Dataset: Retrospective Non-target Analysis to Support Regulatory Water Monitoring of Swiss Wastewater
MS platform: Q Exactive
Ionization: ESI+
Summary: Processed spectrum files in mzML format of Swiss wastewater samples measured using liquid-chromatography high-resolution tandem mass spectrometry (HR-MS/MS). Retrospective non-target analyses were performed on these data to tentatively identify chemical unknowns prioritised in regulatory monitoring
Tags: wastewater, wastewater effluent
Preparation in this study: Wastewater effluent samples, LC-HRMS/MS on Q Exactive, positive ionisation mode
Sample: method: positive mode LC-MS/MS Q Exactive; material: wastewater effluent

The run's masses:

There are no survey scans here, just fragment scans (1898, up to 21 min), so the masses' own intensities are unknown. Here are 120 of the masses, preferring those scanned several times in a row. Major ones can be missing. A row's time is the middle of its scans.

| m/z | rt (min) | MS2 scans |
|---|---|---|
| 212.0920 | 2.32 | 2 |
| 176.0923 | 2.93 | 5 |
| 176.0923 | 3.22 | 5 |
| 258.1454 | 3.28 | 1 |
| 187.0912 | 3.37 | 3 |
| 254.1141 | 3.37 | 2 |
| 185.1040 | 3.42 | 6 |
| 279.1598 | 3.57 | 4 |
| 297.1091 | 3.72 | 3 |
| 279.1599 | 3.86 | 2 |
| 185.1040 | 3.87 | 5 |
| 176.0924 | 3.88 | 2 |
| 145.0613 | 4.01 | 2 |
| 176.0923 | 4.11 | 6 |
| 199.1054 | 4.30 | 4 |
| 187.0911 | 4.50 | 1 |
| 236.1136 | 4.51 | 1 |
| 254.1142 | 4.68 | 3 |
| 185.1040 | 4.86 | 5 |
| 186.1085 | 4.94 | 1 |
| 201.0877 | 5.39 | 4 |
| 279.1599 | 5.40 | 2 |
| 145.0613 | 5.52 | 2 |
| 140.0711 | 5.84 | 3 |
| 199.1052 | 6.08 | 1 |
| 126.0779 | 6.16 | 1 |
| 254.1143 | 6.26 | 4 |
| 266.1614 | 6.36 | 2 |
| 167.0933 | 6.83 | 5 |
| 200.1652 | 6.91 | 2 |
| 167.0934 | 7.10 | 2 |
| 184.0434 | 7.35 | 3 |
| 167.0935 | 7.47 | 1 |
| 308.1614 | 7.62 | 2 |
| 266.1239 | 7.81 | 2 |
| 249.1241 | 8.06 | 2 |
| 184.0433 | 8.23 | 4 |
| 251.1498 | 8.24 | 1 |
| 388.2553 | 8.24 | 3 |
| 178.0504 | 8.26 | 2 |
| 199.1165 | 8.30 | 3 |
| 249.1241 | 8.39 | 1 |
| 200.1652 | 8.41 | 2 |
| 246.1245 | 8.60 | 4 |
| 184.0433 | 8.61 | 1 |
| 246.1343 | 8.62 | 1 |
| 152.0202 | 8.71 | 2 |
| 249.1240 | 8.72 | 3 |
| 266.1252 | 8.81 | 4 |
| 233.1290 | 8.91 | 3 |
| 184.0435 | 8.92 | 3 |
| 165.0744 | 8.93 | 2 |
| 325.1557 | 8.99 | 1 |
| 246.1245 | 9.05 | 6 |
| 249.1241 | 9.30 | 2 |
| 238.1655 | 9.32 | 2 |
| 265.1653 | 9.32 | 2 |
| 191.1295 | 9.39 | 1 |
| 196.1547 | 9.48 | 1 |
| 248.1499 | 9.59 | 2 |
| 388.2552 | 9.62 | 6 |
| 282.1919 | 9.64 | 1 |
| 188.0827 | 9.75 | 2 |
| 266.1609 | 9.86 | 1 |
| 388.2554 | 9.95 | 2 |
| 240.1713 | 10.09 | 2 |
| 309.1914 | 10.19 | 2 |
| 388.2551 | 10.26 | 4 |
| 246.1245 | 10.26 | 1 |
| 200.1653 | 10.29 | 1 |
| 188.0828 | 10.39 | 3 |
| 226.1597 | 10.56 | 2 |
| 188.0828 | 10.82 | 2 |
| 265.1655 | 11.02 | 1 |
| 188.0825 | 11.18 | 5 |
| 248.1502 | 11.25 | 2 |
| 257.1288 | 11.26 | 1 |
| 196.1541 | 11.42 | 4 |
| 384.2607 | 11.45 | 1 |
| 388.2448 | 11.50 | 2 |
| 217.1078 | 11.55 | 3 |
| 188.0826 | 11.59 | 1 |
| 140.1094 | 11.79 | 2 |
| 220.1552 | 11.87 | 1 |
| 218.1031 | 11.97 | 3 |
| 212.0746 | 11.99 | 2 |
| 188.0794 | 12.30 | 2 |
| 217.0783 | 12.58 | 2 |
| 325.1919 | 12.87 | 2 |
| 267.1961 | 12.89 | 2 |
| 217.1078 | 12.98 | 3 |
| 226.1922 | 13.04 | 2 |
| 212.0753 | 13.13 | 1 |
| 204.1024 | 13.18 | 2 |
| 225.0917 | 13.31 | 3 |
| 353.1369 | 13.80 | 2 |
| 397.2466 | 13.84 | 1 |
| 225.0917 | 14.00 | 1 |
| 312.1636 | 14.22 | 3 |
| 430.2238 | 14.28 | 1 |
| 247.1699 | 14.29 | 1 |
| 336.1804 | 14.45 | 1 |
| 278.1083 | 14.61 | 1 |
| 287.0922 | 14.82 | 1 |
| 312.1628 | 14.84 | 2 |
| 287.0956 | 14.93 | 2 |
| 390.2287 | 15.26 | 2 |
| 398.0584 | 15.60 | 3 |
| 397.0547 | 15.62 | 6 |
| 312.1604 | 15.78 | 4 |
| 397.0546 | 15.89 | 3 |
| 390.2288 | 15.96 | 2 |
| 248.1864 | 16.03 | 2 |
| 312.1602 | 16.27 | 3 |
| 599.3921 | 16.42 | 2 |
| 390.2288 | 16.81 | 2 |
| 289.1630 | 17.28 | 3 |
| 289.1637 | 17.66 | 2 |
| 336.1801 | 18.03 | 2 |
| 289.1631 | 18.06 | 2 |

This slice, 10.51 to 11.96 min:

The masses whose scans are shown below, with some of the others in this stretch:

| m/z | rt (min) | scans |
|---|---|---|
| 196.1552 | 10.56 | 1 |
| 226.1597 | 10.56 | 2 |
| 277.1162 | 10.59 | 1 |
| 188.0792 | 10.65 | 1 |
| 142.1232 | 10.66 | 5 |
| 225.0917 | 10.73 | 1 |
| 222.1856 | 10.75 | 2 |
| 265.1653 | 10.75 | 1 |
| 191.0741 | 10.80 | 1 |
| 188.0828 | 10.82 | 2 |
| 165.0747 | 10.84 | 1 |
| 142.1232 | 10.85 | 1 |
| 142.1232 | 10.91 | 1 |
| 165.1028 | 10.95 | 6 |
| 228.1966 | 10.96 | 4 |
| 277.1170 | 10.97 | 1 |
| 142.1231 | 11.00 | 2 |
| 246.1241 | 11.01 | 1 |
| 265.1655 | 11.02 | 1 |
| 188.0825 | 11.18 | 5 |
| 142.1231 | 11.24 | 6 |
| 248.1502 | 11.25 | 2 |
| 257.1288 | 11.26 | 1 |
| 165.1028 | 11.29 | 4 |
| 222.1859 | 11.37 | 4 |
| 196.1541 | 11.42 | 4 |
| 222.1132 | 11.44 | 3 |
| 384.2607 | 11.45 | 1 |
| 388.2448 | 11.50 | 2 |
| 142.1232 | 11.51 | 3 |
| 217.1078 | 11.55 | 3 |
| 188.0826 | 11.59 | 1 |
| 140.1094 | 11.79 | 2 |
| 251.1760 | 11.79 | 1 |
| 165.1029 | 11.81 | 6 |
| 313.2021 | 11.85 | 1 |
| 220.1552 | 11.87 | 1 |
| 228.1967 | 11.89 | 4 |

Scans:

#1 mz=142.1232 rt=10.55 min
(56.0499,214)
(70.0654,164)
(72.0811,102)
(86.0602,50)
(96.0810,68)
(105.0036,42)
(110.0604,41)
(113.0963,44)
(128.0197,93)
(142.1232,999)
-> Composition C8H16NO+; not identified further. Confidence 1.00.

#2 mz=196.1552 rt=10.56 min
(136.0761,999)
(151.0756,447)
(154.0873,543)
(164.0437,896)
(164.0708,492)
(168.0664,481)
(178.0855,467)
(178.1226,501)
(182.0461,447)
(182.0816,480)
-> No formula scored well. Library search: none.

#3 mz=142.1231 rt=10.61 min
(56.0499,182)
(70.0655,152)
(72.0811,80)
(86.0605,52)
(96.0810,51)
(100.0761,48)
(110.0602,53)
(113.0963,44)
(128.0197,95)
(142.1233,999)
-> Composition C8H16NO+; not identified further. Confidence 1.00.

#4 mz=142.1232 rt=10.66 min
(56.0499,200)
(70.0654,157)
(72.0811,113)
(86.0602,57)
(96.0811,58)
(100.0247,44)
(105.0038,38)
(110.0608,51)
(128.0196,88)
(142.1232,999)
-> Composition C8H16NO+; not identified further. Confidence 1.00.

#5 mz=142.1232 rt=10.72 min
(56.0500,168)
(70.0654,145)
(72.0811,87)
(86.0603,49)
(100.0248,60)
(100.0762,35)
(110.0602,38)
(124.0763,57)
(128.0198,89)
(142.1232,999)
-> Composition C8H16NO+; not identified further. Confidence 1.00.

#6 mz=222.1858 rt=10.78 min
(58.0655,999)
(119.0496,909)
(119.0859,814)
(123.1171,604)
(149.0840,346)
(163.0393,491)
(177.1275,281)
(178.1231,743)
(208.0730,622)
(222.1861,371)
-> Composition C14H24NO+; not identified further. Confidence 1.00.

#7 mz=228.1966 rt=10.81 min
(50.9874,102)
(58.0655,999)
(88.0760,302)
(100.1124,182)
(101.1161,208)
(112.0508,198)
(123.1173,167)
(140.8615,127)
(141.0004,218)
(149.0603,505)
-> Composition C13H26NO2+; not identified further. Confidence 0.98.

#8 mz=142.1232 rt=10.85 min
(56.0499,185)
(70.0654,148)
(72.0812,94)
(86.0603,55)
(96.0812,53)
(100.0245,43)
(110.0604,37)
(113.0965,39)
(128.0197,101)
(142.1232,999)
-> Composition C8H16NO+; not identified further. Confidence 1.00.

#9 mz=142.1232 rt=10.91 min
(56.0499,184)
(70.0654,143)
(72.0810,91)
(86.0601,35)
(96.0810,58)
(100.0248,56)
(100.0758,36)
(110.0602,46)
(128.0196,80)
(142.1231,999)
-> Composition C8H16NO+; not identified further. Confidence 1.00.

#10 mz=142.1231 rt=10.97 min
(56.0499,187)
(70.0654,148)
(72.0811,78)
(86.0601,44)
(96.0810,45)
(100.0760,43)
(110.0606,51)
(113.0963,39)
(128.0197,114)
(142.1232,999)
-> Composition C8H16NO+; not identified further. Confidence 1.00.

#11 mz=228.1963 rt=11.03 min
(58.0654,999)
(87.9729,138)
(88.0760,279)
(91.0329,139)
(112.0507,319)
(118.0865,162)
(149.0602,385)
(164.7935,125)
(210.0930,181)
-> Composition C13H26NO2+; not identified further. Confidence 0.98.

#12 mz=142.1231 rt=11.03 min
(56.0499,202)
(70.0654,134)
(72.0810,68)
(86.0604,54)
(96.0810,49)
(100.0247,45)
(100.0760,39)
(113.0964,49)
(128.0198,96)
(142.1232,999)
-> Composition C8H16NO+; not identified further. Confidence 1.00.

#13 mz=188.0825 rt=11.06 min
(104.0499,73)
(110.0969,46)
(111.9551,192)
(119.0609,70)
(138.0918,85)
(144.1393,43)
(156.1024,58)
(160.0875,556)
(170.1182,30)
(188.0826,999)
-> Ion C10H10N3O+, likely [M+H]+ of C10H9N3O; structure open. Confidence 0.97.
Structure candidates for C10H9N3O [M+H]+, most likely first:
- Metamitron-desamino, Cc1nnc(-c2ccccc2)c(=O)[nH]1, p=0.11
- other, p=0.89

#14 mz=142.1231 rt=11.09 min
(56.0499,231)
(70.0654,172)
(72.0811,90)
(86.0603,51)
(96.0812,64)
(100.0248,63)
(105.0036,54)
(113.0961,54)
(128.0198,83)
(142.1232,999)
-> Composition C8H16NO+; not identified further. Confidence 1.00.

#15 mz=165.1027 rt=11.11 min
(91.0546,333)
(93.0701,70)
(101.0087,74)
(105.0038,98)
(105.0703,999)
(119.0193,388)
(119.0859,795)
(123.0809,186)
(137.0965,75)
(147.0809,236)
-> Composition C9H13N2O+; not identified further. Confidence 0.98.

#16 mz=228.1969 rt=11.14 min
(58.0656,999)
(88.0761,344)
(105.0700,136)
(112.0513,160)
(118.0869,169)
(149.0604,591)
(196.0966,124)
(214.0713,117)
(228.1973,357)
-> Composition C13H26NO2+; not identified further. Confidence 0.98.

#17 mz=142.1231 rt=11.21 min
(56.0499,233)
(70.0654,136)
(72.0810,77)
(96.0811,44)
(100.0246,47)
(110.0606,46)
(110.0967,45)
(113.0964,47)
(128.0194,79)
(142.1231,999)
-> Composition C8H16NO+; not identified further. Confidence 1.00.

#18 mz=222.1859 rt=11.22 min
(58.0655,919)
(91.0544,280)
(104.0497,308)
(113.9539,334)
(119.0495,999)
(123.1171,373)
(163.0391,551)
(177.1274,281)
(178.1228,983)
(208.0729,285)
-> Composition C14H24NO+; not identified further. Confidence 0.92.

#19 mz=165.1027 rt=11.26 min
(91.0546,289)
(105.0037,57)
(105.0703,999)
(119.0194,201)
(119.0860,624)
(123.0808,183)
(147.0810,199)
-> Composition C9H13N2O+; not identified further. Confidence 0.98.

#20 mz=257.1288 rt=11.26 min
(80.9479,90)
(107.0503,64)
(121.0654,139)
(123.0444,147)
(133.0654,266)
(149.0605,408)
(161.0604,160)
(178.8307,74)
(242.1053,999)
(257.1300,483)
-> Composition C15H17N2O2+; not identified further. Confidence 0.99.

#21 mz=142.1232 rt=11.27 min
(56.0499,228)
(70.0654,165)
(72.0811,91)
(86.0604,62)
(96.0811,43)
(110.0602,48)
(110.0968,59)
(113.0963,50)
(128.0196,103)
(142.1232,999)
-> Composition C8H16NO+; not identified further. Confidence 1.00.

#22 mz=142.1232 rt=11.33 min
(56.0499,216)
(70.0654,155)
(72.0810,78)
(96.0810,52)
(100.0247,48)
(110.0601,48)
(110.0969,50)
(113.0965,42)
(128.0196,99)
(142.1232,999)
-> Composition C8H16NO+; not identified further. Confidence 1.00.

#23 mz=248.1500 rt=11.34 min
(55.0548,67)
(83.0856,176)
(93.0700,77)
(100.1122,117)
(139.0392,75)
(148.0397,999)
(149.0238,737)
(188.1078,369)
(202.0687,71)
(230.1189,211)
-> Low-mass fragments fit 100.1122 C6H14N+, 83.0856 C6H11+, 55.0548 C4H7+. No formula scored well. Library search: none.

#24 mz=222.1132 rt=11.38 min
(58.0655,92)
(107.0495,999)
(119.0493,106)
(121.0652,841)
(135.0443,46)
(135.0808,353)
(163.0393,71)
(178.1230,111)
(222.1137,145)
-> Ion C12H16NO3+, likely [M+H]+ of C12H15NO3; structure open. Confidence 0.77.

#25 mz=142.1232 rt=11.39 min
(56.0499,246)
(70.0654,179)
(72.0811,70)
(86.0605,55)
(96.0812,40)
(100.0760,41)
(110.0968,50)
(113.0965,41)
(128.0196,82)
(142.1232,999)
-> Composition C8H16NO+; not identified further. Confidence 1.00.

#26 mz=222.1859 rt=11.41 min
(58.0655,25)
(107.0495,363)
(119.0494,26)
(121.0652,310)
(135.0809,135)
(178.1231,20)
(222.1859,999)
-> Putatively Tapentadol (C14H23NO, [M+H]+): C(C(C)C(CC)c1cccc(O)c1)N(C)C

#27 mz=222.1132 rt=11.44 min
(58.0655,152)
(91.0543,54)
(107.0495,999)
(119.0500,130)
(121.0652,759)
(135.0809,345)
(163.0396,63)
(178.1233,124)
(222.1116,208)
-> Ion C12H16NO3+, likely [M+H]+ of C12H15NO3; structure open. Confidence 0.77.

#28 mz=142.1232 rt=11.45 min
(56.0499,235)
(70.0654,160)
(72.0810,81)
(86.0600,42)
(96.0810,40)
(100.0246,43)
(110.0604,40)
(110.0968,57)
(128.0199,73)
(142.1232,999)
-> Composition C8H16NO+; not identified further. Confidence 1.00.

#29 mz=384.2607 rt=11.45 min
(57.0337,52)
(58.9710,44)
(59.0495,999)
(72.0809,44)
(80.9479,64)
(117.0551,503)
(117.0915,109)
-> Ion C17H38NO8+, likely [M+NH4]+ of C17H34O8; structure open. Confidence 0.96.

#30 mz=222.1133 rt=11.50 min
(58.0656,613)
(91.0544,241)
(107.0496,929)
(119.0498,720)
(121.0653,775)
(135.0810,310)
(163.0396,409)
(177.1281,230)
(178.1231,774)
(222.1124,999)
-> Composition C12H16NO3+; not identified further. Confidence 0.99.

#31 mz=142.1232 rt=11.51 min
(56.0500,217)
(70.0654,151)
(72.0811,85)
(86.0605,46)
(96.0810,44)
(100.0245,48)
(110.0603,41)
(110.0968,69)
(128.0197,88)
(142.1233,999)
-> Composition C8H16NO+; not identified further. Confidence 1.00.

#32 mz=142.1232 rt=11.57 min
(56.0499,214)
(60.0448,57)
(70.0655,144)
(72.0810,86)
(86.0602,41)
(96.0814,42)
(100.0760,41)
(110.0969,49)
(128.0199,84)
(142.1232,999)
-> Composition C8H16NO+; not identified further. Confidence 1.00.

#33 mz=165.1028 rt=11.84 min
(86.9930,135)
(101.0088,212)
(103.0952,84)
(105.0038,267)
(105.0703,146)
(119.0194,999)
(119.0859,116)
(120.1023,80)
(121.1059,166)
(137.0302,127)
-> Best ion formula, uncertain: C9H13N2O+. The call may need more than this one scan. Much of the strong signal is not assigned to this ion.

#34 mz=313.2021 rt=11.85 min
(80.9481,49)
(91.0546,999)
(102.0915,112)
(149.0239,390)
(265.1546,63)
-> Low-mass fragments fit 102.0915 C5H12NO+, 91.0546 C7H7+. No formula scored well. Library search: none.

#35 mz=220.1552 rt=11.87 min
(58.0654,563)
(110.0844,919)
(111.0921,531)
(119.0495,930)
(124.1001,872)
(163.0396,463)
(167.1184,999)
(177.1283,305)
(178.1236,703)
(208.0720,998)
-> Low-mass fragments fit 111.0921 C6H11N2+, 58.0654 C3H8N+. No formula scored well. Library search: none.

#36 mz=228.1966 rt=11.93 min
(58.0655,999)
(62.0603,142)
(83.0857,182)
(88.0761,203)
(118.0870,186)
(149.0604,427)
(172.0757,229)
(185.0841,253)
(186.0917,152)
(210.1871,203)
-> Precursor loses H2O to 210.1871. Composition C13H26NO2+; not identified further. This scan alone may not settle the call. Confidence 0.97.

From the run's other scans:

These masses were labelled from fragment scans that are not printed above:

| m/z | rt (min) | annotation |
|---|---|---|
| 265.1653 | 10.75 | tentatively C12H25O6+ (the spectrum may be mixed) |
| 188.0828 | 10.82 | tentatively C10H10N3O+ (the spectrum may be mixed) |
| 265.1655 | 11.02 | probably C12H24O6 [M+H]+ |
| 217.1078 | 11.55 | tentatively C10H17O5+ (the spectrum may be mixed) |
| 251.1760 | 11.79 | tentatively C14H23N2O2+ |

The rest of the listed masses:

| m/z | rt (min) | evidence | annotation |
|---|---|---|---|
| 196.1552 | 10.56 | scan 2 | unlabelled |
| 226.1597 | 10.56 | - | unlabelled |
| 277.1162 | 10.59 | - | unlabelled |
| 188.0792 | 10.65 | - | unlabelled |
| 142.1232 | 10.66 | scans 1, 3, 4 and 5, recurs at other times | C8H16NO+ (perhaps background, or a peak's tail) |
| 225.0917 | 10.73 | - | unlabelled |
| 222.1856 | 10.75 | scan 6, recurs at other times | C14H24NO+ (perhaps background, or a peak's tail) |
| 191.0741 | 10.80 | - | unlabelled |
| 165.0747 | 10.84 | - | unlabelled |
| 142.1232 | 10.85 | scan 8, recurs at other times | C8H16NO+ (perhaps background, or a peak's tail) |
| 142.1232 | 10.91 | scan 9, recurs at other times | C8H16NO+ (perhaps background, or a peak's tail) |
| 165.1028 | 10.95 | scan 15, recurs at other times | C9H13N2O+ (perhaps background, or a peak's tail) |
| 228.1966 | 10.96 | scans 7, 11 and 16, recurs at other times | C13H26NO2+ (perhaps background, or a peak's tail) |
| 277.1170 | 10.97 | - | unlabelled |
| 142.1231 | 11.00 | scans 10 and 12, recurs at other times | C8H16NO+ (perhaps background, or a peak's tail) |
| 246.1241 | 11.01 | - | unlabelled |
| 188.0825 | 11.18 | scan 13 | probably C10H9N3O [M+H]+ |
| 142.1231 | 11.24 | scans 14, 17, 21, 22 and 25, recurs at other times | C8H16NO+ (perhaps background, or a peak's tail) |
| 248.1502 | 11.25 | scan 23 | unlabelled |
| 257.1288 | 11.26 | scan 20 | C15H17N2O2+ |
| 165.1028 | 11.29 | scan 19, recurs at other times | C9H13N2O+ (perhaps background, or a peak's tail) |
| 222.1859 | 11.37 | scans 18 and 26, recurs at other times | putatively Tapentadol, C14H23NO [M+H]+ (perhaps background, or a peak's tail) |
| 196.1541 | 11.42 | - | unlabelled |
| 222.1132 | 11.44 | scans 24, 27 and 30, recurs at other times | probably C12H15NO3 [M+H]+ (perhaps background, or a peak's tail) |
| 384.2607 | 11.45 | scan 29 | probably C17H34O8 [M+NH4]+ |
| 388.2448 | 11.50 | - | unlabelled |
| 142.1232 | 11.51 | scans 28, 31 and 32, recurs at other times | C8H16NO+ (perhaps background, or a peak's tail) |
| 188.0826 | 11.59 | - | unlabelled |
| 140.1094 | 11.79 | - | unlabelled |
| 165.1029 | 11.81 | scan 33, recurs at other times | tentatively C9H13N2O+ (the spectrum may be mixed) (perhaps background, or a peak's tail) |
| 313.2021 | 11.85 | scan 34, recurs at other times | unlabelled (perhaps background, or a peak's tail) |
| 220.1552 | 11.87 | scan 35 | unlabelled |
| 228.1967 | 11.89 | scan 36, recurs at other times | probably C13H26NO2+ (perhaps background, or a peak's tail) |